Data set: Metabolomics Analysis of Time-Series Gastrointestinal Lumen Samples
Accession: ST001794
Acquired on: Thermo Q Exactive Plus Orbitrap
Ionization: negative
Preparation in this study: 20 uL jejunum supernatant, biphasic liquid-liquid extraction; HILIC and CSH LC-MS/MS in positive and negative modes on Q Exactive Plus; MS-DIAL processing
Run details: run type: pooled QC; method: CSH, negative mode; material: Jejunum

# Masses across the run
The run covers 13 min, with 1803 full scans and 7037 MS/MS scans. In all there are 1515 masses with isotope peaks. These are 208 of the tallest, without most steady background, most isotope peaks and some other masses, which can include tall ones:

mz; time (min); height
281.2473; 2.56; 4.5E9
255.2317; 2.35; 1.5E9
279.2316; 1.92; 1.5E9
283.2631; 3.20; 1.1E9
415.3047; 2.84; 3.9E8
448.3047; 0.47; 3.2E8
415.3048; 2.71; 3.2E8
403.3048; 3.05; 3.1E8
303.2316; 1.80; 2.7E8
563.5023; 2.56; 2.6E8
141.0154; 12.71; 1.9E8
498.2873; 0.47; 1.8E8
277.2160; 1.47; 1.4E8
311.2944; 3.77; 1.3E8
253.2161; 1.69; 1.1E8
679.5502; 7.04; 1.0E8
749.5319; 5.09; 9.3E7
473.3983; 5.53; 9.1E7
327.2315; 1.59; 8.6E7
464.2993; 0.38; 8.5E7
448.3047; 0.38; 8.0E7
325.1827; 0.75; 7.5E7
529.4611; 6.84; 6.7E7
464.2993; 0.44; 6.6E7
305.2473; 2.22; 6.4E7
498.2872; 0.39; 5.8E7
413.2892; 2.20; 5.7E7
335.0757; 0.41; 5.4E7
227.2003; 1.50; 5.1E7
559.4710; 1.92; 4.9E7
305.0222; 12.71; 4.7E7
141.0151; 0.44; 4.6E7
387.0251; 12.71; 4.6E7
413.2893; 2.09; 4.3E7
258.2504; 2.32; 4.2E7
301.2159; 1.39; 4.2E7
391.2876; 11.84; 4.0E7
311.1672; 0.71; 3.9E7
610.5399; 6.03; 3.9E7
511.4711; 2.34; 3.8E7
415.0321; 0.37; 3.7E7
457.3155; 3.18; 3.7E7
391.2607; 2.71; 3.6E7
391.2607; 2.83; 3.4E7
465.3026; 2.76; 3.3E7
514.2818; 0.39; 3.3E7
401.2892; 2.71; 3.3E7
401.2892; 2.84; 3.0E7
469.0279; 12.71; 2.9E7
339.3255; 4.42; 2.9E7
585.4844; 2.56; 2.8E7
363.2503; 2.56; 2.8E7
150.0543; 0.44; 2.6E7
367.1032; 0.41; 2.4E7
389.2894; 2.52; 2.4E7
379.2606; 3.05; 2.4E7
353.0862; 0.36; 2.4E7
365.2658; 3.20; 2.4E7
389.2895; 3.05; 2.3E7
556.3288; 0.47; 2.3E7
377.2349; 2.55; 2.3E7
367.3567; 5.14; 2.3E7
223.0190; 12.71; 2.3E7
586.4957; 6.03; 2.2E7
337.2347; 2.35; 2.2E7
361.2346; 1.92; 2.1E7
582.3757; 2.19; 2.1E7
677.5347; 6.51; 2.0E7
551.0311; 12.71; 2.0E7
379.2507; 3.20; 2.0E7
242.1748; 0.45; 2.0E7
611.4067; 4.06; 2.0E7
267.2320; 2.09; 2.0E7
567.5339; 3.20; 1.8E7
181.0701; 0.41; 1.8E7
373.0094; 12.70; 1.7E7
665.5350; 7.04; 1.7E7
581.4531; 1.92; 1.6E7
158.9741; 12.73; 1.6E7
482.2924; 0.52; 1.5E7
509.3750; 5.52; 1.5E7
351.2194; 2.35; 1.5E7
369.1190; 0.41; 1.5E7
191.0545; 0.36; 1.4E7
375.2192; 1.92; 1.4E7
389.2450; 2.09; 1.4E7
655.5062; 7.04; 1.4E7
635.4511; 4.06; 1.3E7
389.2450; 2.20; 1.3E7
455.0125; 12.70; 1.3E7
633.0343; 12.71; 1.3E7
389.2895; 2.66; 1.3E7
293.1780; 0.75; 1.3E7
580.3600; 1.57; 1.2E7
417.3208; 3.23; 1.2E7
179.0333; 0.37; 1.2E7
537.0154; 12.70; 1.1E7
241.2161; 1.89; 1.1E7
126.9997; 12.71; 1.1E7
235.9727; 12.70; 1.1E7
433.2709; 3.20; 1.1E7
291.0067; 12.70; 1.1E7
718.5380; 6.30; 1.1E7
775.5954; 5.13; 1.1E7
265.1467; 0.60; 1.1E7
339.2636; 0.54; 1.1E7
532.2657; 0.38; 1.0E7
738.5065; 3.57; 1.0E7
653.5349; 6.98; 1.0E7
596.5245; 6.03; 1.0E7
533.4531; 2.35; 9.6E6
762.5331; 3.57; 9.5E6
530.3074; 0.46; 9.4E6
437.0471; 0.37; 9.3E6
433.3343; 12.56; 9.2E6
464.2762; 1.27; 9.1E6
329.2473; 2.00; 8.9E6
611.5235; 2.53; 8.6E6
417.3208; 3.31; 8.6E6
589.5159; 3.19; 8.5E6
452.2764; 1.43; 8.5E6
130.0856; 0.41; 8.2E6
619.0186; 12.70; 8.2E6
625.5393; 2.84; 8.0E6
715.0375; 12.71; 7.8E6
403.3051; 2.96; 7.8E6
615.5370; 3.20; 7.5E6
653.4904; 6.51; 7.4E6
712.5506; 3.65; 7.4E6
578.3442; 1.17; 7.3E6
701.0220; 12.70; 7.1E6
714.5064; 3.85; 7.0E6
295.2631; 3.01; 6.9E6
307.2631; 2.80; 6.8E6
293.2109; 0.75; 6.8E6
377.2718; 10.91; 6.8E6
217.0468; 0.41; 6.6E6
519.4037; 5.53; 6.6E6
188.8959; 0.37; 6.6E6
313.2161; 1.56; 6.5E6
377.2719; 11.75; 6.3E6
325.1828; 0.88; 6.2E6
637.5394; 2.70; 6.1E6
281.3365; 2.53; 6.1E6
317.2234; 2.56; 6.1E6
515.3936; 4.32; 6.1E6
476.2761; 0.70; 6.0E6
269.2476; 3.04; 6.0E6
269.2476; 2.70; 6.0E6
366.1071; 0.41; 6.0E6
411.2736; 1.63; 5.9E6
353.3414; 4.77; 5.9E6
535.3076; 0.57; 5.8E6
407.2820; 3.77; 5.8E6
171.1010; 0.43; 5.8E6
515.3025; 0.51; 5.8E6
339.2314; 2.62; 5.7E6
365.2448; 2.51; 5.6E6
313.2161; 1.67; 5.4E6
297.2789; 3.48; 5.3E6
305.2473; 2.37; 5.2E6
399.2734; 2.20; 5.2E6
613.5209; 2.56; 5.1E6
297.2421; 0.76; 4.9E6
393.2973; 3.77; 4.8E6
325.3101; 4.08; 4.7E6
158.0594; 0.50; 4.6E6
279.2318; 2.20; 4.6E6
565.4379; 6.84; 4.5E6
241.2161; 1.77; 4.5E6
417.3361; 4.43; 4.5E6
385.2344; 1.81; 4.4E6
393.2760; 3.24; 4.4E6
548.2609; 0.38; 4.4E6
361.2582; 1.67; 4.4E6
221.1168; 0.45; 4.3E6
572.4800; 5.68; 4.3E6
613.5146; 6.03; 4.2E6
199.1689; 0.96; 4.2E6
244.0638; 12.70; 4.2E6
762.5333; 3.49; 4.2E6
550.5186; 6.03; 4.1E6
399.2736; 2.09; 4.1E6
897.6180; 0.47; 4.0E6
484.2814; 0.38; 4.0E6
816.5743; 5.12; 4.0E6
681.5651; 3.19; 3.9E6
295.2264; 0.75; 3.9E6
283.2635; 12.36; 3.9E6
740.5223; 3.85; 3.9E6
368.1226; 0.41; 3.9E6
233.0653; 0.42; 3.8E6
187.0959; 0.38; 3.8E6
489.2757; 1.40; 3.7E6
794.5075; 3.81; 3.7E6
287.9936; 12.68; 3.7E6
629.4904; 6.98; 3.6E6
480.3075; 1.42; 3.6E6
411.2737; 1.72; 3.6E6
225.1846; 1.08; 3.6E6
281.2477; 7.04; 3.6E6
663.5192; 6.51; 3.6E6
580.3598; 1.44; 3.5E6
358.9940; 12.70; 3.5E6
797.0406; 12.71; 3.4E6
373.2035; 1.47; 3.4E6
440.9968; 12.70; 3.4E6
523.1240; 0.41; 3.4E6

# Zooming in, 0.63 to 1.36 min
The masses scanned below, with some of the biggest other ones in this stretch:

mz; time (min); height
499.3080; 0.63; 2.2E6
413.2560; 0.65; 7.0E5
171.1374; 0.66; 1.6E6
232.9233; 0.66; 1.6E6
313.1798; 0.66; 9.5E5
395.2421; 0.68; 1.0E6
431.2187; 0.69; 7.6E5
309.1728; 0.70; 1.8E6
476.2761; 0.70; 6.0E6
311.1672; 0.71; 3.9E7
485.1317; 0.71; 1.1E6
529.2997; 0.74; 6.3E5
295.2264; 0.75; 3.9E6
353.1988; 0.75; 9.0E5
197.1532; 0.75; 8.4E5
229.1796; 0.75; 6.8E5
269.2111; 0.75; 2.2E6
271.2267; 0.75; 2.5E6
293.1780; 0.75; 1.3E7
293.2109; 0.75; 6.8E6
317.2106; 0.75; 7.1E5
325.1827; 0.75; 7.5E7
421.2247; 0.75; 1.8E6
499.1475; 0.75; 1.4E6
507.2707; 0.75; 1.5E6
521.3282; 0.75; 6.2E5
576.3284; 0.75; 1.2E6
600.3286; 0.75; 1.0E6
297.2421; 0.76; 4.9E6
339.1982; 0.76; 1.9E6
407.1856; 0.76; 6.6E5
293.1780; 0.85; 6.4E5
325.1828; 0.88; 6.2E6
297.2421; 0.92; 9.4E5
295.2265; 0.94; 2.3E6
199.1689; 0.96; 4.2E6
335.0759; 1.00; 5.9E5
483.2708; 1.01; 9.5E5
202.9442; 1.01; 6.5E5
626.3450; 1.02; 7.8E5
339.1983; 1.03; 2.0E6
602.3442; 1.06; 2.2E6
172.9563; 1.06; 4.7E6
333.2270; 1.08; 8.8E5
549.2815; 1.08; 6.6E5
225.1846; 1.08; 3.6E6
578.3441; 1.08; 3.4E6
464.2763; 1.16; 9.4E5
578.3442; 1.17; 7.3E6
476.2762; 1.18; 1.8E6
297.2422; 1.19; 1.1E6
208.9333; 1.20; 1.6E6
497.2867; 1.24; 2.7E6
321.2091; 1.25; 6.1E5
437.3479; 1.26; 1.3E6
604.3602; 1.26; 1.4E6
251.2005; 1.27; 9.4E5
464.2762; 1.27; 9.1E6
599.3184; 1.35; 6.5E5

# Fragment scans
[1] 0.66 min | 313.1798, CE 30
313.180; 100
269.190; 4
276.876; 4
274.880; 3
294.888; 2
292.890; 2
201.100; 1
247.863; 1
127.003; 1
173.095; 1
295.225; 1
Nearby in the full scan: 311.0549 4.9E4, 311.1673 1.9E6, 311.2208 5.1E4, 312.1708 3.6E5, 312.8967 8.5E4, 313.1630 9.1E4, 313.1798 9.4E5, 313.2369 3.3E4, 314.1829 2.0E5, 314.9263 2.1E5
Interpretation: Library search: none. Formula: undetermined. Mass differences fit CO2 to 269.190.

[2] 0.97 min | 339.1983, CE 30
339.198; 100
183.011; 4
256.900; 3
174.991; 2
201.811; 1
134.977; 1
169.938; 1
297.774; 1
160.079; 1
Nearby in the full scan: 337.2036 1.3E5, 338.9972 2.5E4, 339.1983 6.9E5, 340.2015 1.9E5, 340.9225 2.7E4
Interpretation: Best ion formula, uncertain: C19H31O3S-. A better scan would help confirm this.

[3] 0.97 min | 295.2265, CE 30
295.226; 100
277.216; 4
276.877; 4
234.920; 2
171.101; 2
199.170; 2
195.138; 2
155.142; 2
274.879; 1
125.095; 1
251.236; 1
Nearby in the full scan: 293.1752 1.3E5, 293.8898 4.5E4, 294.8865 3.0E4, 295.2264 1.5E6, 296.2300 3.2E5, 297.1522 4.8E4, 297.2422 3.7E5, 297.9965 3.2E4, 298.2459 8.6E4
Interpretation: The ion is C18H31O3-. Confidence 0.98. Class: Fatty Acyls.
Annotated peaks:
171.101: C9H15O3-
195.138: C12H19O2-
199.170: C12H23O2-
251.236: C17H31O-
277.216: C18H29O2-
295.226: precursor

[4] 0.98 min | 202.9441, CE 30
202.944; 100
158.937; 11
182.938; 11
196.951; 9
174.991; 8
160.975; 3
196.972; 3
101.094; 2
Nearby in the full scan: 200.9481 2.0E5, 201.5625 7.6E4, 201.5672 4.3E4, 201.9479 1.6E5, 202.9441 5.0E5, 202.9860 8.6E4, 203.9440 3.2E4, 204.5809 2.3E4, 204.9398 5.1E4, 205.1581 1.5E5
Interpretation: Likely inorganic or metal-containing ion. Confidence 0.80.

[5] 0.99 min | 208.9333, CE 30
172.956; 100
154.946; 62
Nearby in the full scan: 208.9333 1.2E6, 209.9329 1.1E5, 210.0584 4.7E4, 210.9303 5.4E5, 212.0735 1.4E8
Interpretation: The ion is C7H4Cl3O-. A better scan would help confirm this. Confidence 0.92.
Annotated peaks:
172.956: C7H3Cl2O-

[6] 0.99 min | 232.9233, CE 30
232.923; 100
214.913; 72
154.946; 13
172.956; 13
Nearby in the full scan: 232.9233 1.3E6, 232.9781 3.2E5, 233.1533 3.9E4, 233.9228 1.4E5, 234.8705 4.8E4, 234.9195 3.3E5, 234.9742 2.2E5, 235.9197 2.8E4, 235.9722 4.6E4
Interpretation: Likely inorganic or metal-containing ion. Confidence 0.80.

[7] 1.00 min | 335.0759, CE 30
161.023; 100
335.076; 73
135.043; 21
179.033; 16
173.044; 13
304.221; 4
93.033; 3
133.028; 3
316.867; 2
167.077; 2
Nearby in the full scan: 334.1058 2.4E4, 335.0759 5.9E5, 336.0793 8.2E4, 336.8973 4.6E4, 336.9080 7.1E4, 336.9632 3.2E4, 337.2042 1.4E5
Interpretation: Likely formula C16H16O8 ([M-H]-, ion C16H15O8-). Confidence 0.87. Class: Cinnamic acids and derivatives.
Annotated peaks:
161.023: C9H5O3-
173.044: C7H9O5-
179.033: C9H7O4-
335.076: precursor
Structure candidates for C16H16O8 [M-H]-, most likely first:
3-Caffeoylquinic acid lactone, O=C(C=Cc1ccc(O)c(O)c1)OC1CC2(O)CC(OC2=O)C1O 10%
4-Caffeoyl-1,5-quinide, O=C(C=Cc1ccc(O)c(O)c1)OC1C(O)CC2(O)CC1OC2=O 9%
4-o-caffeoylshikimic acid, O=C(C=Cc1ccc(O)c(O)c1)OC1C(O)C=C(C(=O)O)CC1O 4%
Dactylifric acid, O=C(C=Cc1ccc(O)c(O)c1)OC1C=C(C(=O)O)CC(O)C1O 4%
O=C(C=Cc1ccc(O)c(O)c1)OC1CC2(O)CC(O)C1OC2=O 3%
not listed 70%

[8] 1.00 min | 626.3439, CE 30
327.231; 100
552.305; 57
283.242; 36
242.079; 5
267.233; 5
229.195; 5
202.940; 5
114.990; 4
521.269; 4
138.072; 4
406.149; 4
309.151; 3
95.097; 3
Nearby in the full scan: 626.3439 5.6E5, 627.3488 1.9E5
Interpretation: Tentatively the lipid LPC 22:6 (C30H50NO7P, [M+CH3COO]-). Confidence 0.52.
Annotated peaks:
229.195: C17H25-
242.079: C7H17NO6P-
267.233: C17H31O2-
283.242: C21H31-
327.231: C22H31O2-
552.305: C29H47NO7P-

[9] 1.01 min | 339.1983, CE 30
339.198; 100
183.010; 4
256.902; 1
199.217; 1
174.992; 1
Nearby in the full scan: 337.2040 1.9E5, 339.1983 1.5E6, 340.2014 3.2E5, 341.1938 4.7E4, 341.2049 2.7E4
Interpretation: Best ion formula, uncertain: C19H31O3S-. A better scan would help confirm this. Confidence 0.73.
Annotated peaks:
183.010: C8H7O3S-
339.198: precursor

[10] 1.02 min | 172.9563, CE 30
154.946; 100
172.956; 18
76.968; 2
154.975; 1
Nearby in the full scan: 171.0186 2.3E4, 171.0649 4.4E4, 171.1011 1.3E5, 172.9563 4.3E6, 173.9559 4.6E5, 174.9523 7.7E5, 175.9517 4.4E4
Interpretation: The ion is C7H3Cl2O-. May be an in-source fragment. Confidence 0.97.

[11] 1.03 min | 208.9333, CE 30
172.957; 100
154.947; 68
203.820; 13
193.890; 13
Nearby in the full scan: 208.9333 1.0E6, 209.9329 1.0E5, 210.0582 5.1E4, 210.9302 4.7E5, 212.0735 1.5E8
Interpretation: The ion is C7H4Cl3O-. A better scan would help confirm this.

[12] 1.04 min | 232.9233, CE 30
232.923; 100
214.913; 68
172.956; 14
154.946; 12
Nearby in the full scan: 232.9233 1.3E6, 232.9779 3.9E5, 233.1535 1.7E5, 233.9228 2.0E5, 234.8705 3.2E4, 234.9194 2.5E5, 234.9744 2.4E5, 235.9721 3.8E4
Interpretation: Likely inorganic or metal-containing ion. Confidence 0.80.

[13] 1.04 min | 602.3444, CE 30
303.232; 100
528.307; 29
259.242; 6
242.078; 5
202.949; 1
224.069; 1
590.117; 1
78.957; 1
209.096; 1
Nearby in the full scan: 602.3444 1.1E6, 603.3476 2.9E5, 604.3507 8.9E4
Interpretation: Best ion formula, uncertain: C30H53NO9P-. Confidence 0.82. Class: Glycerophospholipids.
Annotated peaks:
242.078: C7H17NO6P-
259.242: C19H31-
303.232: C20H31O2-
528.307: C27H47NO7P-

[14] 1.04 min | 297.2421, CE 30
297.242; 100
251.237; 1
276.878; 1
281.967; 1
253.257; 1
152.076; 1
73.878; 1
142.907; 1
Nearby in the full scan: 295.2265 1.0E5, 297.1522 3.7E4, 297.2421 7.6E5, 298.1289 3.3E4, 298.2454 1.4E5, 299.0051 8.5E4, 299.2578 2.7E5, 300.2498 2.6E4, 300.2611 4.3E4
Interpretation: Best ion formula, uncertain: C18H33O3-. May be an in-source fragment.

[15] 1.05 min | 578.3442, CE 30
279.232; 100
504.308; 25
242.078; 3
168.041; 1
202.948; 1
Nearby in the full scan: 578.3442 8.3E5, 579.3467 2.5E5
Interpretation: The ion is C28H53NO9P-. Confidence 0.98.
Annotated peaks:
279.232: C18H31O2-
504.308: C25H47NO7P-

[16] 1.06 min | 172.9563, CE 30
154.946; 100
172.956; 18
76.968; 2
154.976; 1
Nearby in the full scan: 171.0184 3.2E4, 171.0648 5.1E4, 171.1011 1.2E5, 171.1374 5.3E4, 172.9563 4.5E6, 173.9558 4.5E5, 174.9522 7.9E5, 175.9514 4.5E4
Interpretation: The ion is C7H3Cl2O-. May be an in-source fragment. Confidence 0.97.

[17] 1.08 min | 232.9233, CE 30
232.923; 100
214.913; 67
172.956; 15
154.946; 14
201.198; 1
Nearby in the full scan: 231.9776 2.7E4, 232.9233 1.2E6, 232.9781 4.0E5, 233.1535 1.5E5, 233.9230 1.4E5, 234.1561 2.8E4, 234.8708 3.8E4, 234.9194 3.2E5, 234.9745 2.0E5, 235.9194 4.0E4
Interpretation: Likely inorganic or metal-containing ion. Confidence 0.80.

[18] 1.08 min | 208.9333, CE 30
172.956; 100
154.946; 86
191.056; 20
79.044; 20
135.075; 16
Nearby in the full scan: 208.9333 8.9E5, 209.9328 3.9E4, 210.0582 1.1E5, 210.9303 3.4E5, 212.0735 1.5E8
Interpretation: Likely formula C7H5Cl3O ([M-H]-, ion C7H4Cl3O-). Confidence 0.80.
Annotated peaks:
172.956: C7H3Cl2O-

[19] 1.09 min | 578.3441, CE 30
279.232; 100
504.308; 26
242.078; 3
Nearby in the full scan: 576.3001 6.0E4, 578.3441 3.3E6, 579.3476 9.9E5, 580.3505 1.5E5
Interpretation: Tentatively the lipid LPC 18:2 (C26H50NO7P, [M+CH3COO]-). Confidence 0.67.
Annotated peaks:
279.232: C18H31O2-
504.308: C25H47NO7P-

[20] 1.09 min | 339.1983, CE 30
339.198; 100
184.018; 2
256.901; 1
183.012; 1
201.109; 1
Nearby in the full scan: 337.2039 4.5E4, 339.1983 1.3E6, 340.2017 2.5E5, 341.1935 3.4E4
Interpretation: Best ion formula, uncertain: C19H31O3S-. A better scan would help confirm this. Confidence 0.73.
Annotated peaks:
183.012: C8H7O3S-
184.018: C8H8O3S-•
339.198: precursor

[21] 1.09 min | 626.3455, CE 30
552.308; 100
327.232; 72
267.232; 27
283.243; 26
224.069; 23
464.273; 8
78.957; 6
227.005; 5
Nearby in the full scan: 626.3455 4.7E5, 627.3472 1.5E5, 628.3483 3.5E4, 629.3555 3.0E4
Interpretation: Best ion formula, uncertain: C32H53NO9P-. Confidence 0.77. Class: Glycerophospholipids.
Annotated peaks:
224.069: C7H15NO5P-
267.232: C17H31O2-
283.243: C21H31-
327.232: C22H31O2-
552.308: C29H47NO7P-

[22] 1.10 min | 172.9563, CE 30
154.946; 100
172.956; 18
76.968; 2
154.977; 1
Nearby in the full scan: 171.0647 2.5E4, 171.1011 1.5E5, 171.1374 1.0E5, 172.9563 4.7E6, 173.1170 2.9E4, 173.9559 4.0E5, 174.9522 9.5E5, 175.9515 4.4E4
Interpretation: Best ion formula, uncertain: C7H3Cl2O-. May be an in-source fragment. Confidence 0.84.

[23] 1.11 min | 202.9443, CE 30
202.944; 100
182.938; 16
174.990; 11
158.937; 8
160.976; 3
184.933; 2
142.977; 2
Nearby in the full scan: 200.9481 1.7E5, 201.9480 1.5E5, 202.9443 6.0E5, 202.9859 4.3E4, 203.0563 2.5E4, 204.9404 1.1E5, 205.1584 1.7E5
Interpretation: Likely inorganic or metal-containing ion. Confidence 0.80.

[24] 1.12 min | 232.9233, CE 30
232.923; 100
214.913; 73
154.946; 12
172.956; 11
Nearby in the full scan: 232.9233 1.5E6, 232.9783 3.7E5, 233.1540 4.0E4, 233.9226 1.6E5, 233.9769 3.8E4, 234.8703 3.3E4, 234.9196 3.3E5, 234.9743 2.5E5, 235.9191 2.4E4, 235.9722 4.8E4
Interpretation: Likely inorganic or metal-containing ion. Confidence 0.80.

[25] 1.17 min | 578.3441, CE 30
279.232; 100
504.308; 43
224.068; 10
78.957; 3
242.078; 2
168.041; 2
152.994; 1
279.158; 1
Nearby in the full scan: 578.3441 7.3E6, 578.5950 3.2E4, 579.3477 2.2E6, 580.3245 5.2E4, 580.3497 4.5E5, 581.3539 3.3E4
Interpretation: Best ion formula, uncertain: C28H53NO9P-. Confidence 0.90. Class: Glycerophospholipids.
Annotated peaks:
224.068: C7H15NO5P-
279.232: C18H31O2-
504.308: C25H47NO7P-

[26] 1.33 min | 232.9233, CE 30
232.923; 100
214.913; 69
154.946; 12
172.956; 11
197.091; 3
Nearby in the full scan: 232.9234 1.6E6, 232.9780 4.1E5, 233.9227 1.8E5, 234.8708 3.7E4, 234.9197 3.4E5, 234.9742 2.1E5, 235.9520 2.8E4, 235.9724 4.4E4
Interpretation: Likely inorganic or metal-containing ion. Confidence 0.80.

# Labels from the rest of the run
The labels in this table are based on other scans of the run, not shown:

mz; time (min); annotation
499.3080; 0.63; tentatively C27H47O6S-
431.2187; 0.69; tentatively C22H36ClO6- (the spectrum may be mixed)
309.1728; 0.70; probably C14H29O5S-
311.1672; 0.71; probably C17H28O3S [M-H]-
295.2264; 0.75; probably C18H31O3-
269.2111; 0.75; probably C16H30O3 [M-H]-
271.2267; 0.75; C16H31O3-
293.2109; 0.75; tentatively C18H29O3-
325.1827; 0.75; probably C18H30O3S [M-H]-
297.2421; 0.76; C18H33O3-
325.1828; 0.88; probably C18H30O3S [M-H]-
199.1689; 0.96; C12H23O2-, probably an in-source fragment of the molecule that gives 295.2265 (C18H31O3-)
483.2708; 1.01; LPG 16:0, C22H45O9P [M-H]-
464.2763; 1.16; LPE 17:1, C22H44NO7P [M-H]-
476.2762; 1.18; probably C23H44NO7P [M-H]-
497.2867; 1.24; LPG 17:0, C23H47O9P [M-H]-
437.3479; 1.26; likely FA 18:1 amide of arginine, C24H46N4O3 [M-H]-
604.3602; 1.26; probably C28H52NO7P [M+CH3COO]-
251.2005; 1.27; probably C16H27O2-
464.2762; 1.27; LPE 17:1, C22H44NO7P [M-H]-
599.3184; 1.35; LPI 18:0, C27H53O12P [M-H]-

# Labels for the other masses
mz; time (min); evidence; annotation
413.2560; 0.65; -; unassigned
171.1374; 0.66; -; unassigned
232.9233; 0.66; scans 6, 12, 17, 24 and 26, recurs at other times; probably an inorganic or metal-containing ion (perhaps background, or a peak's tail)
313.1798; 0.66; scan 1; unassigned
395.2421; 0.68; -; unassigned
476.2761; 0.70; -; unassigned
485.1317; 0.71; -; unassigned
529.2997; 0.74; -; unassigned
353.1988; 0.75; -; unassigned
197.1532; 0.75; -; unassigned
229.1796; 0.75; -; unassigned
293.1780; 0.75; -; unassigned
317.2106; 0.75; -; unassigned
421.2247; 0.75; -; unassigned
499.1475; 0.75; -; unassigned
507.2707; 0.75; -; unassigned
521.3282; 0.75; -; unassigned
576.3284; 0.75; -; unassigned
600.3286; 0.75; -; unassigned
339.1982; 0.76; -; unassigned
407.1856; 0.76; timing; probably [M-H+CH3COONa]- of the molecule that gives 325.1827 (C18H30O3S)
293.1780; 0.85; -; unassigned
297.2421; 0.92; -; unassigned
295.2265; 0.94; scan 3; C18H31O3-
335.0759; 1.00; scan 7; probably C16H16O8 [M-H]-
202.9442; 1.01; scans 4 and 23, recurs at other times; probably an inorganic or metal-containing ion (perhaps background, or a peak's tail)
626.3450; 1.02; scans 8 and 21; tentatively LPC 22:6, C30H50NO7P [M+CH3COO]-
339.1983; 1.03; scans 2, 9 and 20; tentatively C19H31O3S-
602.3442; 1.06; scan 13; tentatively C30H53NO9P-
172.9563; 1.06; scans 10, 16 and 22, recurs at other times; probably C7H3Cl2O- (perhaps background, or a peak's tail)
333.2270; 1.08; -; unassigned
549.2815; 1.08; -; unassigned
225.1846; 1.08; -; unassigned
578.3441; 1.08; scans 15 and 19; tentatively LPC 18:2, C26H50NO7P [M+CH3COO]-
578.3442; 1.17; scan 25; tentatively C28H53NO9P-
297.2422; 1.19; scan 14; tentatively C18H33O3-
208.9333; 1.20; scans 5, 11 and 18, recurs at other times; probably C7H5Cl3O [M-H]- (perhaps background, or a peak's tail)
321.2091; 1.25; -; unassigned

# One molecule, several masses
- At 0.75 min, 2 masses probably come from one molecule, C18H30O3S: 325.1827 [M-H]- and 407.1856 [M-H+CH3COONa]-.